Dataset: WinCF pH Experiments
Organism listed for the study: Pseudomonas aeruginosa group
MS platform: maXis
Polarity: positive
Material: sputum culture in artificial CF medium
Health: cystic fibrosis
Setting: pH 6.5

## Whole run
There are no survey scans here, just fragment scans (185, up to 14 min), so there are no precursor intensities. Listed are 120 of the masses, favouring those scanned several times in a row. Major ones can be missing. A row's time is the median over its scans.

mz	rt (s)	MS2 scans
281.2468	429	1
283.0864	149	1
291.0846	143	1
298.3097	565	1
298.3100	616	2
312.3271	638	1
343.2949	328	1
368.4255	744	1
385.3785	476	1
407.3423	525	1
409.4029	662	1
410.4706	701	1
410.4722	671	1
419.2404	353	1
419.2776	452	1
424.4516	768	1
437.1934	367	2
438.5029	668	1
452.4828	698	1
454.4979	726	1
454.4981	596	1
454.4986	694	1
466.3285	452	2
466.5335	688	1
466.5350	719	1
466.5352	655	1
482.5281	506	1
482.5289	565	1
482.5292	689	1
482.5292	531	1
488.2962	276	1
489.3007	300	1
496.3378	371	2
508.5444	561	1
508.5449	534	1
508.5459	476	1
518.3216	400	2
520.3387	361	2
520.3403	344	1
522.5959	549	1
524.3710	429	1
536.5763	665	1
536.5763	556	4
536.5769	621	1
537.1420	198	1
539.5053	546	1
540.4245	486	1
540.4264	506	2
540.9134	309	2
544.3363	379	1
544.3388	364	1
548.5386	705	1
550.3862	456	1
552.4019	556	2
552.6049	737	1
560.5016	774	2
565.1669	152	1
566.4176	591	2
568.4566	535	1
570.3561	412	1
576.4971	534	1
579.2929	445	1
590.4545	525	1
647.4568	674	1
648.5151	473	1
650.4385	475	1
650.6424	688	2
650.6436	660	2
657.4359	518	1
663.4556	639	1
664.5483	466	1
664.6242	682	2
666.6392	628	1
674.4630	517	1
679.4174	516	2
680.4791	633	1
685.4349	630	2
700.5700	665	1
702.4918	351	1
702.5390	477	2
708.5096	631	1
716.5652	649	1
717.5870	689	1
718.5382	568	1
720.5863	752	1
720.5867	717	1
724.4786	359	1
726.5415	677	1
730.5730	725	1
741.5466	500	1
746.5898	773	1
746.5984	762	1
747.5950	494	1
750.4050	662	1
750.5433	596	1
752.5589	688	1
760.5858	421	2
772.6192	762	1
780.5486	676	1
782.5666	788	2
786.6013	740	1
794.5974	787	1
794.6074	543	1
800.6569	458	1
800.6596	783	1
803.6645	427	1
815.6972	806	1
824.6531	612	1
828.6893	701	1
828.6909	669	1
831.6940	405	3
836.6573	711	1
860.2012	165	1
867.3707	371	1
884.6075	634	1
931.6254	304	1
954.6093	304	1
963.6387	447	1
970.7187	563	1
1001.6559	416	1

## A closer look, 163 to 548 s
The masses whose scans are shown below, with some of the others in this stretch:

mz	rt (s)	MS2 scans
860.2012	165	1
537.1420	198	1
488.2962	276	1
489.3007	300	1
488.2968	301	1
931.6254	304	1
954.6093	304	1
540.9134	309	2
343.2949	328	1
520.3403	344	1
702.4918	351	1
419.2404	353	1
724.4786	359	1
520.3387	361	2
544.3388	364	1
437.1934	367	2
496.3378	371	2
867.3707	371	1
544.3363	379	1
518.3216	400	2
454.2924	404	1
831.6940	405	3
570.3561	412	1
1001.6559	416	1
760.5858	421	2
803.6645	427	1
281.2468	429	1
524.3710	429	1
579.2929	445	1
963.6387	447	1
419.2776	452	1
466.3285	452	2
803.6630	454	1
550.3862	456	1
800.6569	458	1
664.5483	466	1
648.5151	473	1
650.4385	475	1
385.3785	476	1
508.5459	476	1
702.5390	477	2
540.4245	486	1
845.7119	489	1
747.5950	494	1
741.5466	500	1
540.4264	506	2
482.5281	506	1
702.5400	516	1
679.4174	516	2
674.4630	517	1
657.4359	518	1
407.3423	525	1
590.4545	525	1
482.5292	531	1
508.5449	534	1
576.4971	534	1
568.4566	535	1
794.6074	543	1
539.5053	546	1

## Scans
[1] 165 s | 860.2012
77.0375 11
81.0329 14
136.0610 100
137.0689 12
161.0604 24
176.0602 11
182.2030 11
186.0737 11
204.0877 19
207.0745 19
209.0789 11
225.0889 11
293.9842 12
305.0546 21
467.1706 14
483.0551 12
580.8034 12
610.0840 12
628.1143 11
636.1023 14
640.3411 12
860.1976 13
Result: Ion formula probably C30H40N9O17P2+.
Peak assignments: 77.0375 = C6H5+ | 81.0329 = C5H5O+ | 176.0602 = C3H16NO3P2+ | 860.1976 = C30H40N9O17P2+ (precursor)
Candidates for C30H39N9O17P2 [M+H]+, with the chance of each: Cc1cn(C2CC(O)C(COP(=O)(O)OC3CC(n4cc(C)c(=O)[nH]c4=O)OC3COP(=O)(O)OC3CC(n4cnc5c(N)ncnc54)OC3CO)O2)c(=O)[nH]c1=O, p=0.21 | Cc1cn(C2CC(OP(=O)(O)OCC3OC(n4cc(C)c(=O)[nH]c4=O)CC3OP(=O)(O)OCC3OC(n4cnc5c(N)ncnc54)CC3O)C(CO)O2)c(=O)[nH]c1=O, p=0.14 | Cc1cn(C2CC(O)C(COP(=O)(O)OC3CC(n4cnc5c(N)ncnc54)OC3COP(=O)(O)OC3CC(n4cc(C)c(=O)[nH]c4=O)OC3CO)O2)c(=O)[nH]c1=O, p=0.08 | Cc1cn(C2CC(O)C(COP(=O)(O)OC3CC(n4cnc5cnc(N)nc54)OC3COP(=O)(O)OC3CC(n4cc(C)c(=O)[nH]c4=O)OC3CO)O2)c(=O)[nH]c1=O, p=0.07 | not listed, p=0.50

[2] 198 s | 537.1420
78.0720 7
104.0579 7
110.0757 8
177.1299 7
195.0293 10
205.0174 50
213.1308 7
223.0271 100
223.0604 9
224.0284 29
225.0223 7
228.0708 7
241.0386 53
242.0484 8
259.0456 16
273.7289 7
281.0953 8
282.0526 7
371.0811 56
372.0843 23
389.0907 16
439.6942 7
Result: No formula scored well. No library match.

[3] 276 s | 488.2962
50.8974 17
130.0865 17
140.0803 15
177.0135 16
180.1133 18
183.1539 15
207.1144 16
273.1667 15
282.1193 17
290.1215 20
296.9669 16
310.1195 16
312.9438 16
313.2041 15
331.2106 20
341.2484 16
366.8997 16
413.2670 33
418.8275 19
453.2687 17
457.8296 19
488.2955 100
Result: Ion formula probably C26H43NNaO6+. This scan alone may not settle the call.

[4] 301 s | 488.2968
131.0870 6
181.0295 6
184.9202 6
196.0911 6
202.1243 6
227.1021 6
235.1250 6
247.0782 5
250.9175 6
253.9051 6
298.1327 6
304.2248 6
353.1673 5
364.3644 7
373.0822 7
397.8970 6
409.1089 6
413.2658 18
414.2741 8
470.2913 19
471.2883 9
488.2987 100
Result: Ion formula probably C26H43NNaO6+. This scan alone may not settle the call.

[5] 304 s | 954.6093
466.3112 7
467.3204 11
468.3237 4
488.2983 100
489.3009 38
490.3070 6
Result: Composition C52H86N2NaO12+; not identified further. The selected precursor is its M+1 isotope peak.

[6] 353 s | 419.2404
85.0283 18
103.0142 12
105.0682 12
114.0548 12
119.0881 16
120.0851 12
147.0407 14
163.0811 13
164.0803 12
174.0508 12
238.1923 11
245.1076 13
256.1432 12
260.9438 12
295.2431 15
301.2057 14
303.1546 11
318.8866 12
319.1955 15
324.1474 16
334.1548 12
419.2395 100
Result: Ion formula probably C22H36NaO6+. This ion alone may not settle the call.

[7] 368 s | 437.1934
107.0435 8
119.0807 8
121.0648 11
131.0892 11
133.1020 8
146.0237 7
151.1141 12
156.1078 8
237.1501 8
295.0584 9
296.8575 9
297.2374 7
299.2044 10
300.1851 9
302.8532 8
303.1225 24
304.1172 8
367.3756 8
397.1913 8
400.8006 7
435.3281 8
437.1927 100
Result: Ion formula probably C24H30NaO6+. This scan alone may not settle the call.

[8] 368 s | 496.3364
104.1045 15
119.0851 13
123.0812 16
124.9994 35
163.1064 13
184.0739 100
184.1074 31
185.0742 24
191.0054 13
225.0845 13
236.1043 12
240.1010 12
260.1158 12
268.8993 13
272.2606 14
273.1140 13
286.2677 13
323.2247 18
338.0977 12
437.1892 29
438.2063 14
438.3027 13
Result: Composition C24H51NO7P+; not identified further. This scan alone may not settle the call.

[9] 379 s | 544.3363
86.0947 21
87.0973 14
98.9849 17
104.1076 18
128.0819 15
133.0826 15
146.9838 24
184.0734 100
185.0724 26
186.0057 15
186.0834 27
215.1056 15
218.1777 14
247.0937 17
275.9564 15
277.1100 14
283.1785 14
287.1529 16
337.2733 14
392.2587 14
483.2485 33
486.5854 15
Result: Tentatively the lipid LPC 20:4 (C28H50NO7P, [M+H]+). This scan alone may not settle the call.
Peak assignments: 98.9849 = H4O4P+ | 104.1076 = C5H14NO+ | 146.9838 = C4H4O4P+ | 215.1056 = C14H15O2+ | 247.0937 = C7H20O7P+ | 283.1785 = C15H25NO4+• | 287.1529 = C17H21NO3+• | 337.2733 = C21H37O3+ | 392.2587 = C26H34NO2+

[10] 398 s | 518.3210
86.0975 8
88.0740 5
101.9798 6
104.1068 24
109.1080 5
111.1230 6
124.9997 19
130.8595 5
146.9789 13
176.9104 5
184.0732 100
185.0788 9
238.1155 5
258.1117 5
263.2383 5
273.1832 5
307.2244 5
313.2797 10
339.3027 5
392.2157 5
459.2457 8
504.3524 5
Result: Composition C24H50NNaO7P+; not identified further. Likely class: Glycerophospholipids. This scan alone may not settle the call.
Peak assignments: 104.1068 = C5H14NO+ | 263.2383 = C18H31O+ | 307.2244 = C17H32NaO3+ | 392.2157 = C16H36NNaO6P+ | 459.2457 = C21H41NaO7P+

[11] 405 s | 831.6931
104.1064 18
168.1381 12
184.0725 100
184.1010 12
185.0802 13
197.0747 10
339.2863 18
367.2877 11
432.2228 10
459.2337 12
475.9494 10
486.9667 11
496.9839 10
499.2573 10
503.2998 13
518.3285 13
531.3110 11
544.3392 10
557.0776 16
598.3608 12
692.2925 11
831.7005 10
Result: Tentatively the lipid SM 42:1;O3 (C47H95N2O7P, [M+H]+).

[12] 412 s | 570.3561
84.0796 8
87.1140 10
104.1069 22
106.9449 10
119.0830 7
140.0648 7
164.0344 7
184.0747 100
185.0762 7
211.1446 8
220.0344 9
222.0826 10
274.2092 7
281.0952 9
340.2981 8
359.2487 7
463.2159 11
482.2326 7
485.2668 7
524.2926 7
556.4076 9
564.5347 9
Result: Tentatively the lipid LPC 22:5 (C30H52NO7P, [M+H]+).
Peak assignments: 84.0796 = C5H10N+ | 104.1069 = C5H14NO+ | 164.0344 = C8H6NO3+ | 211.1446 = C9H24O3P+ | 340.2981 = C24H38N+ | 485.2668 = C25H42O7P+

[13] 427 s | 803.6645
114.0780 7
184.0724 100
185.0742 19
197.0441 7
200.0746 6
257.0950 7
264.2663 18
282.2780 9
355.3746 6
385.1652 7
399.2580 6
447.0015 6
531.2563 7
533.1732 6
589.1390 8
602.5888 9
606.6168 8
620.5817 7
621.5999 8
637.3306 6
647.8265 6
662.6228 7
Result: Ion formula probably C45H92N2O7P+.
Peak assignments: 282.2780 = C18H36NO+ | 602.5888 = C40H76NO2+ | 606.6168 = C40H80NO2+ | 621.5999 = C44H77O+

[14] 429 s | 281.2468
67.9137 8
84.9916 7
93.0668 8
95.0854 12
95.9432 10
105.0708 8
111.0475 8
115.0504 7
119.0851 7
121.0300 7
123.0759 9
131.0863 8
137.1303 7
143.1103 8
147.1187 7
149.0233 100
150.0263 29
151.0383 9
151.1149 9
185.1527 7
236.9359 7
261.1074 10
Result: Ion formula probably C18H33O2+. This scan alone may not settle the call. Some main peaks are unassigned, so the spectrum may be mixed.

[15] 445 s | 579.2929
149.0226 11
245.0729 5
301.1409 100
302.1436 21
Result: Ion formula probably C32H44NaO8+.
Peak assignments: 149.0226 = C8H5O3+ | 301.1409 = C16H22NaO4+

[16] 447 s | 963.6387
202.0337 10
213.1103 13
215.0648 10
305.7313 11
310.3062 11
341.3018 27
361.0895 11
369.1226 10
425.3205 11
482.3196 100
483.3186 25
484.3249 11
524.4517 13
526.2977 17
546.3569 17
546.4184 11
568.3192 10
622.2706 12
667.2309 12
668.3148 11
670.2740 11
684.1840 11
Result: Ion formula probably C46H97N2O14P2+. This scan alone may not settle the call.
Peak assignments: 202.0337 = C7H8NO6+ | 215.0648 = C8H11N2O5+ | 546.4184 = C30H62NO3P2+ | 622.2706 = C24H50NO13P2+ | 668.3148 = C26H56NO14P2+

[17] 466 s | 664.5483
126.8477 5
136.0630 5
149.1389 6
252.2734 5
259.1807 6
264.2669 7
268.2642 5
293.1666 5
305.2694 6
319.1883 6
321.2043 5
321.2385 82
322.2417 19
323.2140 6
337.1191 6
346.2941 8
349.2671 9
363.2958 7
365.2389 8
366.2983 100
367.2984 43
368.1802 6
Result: Ion formula probably C40H74NO6+. This scan alone may not settle the call. Some main peaks are unassigned, so the spectrum may be mixed.

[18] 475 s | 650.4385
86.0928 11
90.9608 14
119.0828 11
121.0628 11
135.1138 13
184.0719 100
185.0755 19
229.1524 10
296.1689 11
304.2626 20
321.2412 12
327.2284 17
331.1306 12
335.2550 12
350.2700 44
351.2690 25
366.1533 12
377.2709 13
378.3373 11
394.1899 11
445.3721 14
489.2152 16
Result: Tentatively the lipid PC 25:1;O (C33H64NO9P, [M+H]+).
Peak assignments: 304.2626 = C20H34NO+ | 321.2412 = C20H33O3+ | 327.2284 = C15H36O5P+ | 350.2700 = C21H36NO3+ | 351.2690 = C25H35O+ | 378.3373 = C24H44NO2+

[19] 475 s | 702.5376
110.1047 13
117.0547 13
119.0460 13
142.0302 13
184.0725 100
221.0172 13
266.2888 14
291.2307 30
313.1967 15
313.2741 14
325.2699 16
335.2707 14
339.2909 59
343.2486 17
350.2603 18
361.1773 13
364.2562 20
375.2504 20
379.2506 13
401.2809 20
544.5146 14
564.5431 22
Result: Fragments with one fitting formula: 117.0547 C5H9O3+. No formula scored well. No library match.

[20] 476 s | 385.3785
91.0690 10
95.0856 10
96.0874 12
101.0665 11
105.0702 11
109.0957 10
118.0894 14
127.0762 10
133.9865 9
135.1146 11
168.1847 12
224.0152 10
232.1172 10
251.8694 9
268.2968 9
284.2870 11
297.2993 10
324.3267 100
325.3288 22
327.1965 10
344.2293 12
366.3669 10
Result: Fragments with one fitting formula: 127.0762 C7H11O2+, 105.0702 C8H9+, 95.0856 C7H11+. Candidate ion formulas, none certain: C23H49N2O2+, score 0.08. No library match.

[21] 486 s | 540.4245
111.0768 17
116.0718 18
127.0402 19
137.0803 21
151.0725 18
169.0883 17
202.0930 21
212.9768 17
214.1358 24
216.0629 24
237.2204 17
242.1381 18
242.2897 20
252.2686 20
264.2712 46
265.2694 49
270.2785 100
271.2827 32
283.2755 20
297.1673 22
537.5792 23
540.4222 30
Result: Ion formula probably C31H58NO6+. This scan alone may not settle the call. Some main peaks are unassigned, so the spectrum may be mixed.

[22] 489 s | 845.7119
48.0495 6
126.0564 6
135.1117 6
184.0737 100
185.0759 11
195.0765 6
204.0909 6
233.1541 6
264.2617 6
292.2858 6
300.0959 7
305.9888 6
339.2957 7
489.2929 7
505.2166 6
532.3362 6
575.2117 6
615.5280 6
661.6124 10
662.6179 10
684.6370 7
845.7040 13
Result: Tentatively the lipid PC O-40:2 (C48H94NO7P, [M+NH4]+).
Peak assignments: 135.1117 = C5H15N2O2+ | 233.1541 = C15H21O2+ | 662.6179 = C39H85NO4P+ | 845.7040 = C48H98N2O7P+ (precursor)

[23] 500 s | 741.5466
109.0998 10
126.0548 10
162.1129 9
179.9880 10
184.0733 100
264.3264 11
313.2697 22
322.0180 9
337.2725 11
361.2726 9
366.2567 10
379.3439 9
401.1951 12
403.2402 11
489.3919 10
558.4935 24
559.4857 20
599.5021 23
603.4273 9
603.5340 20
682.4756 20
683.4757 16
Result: Losses from the precursor: C3H9N to 682.4756. Fragments with one fitting formula: 162.1129 C7H16NO3+. No formula scored well. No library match.

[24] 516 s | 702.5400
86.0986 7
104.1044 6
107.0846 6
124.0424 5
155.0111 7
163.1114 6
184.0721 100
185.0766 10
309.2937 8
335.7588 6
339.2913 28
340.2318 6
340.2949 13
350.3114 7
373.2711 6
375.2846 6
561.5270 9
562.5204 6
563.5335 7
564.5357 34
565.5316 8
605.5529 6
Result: Ion formula probably C39H77NO7P+.
Peak assignments: 107.0846 = C8H11+ | 155.0111 = C3H8O5P+ | 163.1114 = C11H15O+ | 373.2711 = C24H37O3+ | 561.5270 = C37H69O3+ | 562.5204 = C36H68NO3+ | 564.5357 = C36H70NO3+ | 605.5529 = C39H73O4+

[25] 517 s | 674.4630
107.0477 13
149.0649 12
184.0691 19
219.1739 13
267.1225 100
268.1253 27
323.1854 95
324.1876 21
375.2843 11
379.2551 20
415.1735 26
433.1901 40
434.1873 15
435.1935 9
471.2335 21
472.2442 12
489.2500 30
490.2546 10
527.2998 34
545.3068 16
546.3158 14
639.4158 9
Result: Ion formula probably C39H64NO8+.
Peak assignments: 219.1739 = C15H23O+ | 267.1225 = C14H19O5+ | 323.1854 = C18H27O5+ | 472.2442 = C27H36O7+• | 489.2500 = C27H37O8+ | 545.3068 = C31H45O8+ | 546.3158 = C31H46O8+•

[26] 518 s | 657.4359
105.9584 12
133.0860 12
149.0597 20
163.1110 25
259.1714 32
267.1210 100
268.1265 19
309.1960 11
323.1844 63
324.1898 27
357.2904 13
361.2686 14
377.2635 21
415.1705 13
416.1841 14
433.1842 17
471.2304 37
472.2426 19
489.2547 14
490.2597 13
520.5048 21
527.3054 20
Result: Ion formula probably C39H61O8+. This scan alone may not settle the call.

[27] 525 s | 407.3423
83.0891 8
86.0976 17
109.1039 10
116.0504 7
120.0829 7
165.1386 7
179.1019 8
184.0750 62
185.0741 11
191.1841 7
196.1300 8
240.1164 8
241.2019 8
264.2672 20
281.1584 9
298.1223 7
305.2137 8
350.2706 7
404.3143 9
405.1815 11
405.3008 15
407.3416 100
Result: Fragments with one fitting formula: 165.1386 C10H17N2+. No formula scored well. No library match.

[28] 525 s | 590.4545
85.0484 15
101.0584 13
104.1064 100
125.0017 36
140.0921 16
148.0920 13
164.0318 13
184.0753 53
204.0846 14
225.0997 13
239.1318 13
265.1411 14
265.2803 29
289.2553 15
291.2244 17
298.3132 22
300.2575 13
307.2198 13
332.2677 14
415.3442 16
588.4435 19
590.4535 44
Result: Ion formula probably C32H65NO6P+.

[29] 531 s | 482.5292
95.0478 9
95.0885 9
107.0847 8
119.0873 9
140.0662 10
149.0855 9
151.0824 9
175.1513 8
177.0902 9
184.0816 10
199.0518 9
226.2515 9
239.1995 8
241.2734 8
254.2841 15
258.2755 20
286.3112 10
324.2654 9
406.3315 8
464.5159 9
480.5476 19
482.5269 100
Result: Composition C32H68NO+; not identified further. This scan alone may not settle the call.

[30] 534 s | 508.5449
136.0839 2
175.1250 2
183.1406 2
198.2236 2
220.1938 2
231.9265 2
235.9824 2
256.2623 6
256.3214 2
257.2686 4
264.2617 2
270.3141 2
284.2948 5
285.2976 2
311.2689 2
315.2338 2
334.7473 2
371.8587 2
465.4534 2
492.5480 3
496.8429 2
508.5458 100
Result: Ion formula probably C34H70NO+.

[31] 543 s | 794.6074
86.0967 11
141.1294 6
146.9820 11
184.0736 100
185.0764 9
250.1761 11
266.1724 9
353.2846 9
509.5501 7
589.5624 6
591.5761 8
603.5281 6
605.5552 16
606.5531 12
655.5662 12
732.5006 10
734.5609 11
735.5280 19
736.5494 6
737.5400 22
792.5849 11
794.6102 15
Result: Likely the lipid PC O-38:5 (C46H84NO7P, [M+H]+).
Peak assignments: 86.0967 = C5H12N+ | 353.2846 = C25H37O+ | 605.5552 = C42H71NO+• | 655.5662 = C43H75O4+ | 734.5609 = C44H79O6P+• | 735.5280 = C43H76O7P+ | 794.6102 = C46H85NO7P+ (precursor)

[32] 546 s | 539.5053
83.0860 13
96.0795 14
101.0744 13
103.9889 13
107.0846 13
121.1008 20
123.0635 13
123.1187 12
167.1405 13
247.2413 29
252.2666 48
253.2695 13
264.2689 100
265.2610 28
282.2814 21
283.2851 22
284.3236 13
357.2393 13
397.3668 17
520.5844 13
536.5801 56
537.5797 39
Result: Fragments with one fitting formula: 121.1008 C9H13+, 83.0860 C6H11+. No formula scored well. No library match.

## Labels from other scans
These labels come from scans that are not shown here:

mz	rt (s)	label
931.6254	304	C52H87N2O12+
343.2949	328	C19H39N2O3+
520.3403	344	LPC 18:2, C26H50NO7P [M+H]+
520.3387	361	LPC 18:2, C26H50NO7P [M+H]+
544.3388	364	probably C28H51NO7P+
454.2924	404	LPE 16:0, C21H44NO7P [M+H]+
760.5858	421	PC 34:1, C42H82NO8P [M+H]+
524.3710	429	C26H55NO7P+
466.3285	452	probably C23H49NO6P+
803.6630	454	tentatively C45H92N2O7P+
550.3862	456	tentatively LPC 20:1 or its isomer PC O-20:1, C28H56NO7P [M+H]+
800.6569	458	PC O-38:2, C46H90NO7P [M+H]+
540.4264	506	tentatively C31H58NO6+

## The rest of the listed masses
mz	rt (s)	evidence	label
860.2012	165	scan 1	tentatively C30H40N9O17P2+
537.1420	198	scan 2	no label
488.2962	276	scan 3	tentatively C26H43NNaO6+
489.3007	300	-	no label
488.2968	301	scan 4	tentatively C26H43NNaO6+
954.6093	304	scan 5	perhaps an isotope peak of C52H86N2NaO12+
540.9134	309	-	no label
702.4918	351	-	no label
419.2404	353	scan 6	tentatively C22H36NaO6+
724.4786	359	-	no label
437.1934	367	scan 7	tentatively C24H30NaO6+
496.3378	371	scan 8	probably C24H51NO7P+
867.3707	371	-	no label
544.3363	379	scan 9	tentatively LPC 20:4, C28H50NO7P [M+H]+
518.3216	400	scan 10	probably C24H50NNaO7P+
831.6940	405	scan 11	tentatively SM 42:1;O3, C47H95N2O7P [M+H]+
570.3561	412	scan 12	tentatively LPC 22:5, C30H52NO7P [M+H]+
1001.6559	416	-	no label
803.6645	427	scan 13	tentatively C45H92N2O7P+
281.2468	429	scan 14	tentatively C18H33O2+ (the spectrum may be mixed)
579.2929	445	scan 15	tentatively C32H44NaO8+
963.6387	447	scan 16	tentatively C46H97N2O14P2+
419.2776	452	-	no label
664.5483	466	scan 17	tentatively C40H74NO6+ (the spectrum may be mixed)
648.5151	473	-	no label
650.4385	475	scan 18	tentatively PC 25:1;O, C33H64NO9P [M+H]+
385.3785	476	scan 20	no label
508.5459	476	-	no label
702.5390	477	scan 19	no label
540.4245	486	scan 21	tentatively C31H58NO6+ (the spectrum may be mixed)
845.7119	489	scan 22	tentatively PC O-40:2, C48H94NO7P [M+NH4]+
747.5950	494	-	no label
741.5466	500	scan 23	no label
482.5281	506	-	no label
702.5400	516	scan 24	tentatively C39H77NO7P+
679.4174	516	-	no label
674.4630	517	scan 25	tentatively C39H64NO8+
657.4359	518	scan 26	tentatively C39H61O8+
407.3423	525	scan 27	no label
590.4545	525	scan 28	tentatively C32H65NO6P+
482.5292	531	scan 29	probably C32H68NO+
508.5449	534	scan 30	tentatively C34H70NO+
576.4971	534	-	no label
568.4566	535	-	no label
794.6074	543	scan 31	likely PC O-38:5, C46H84NO7P [M+H]+
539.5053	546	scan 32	no label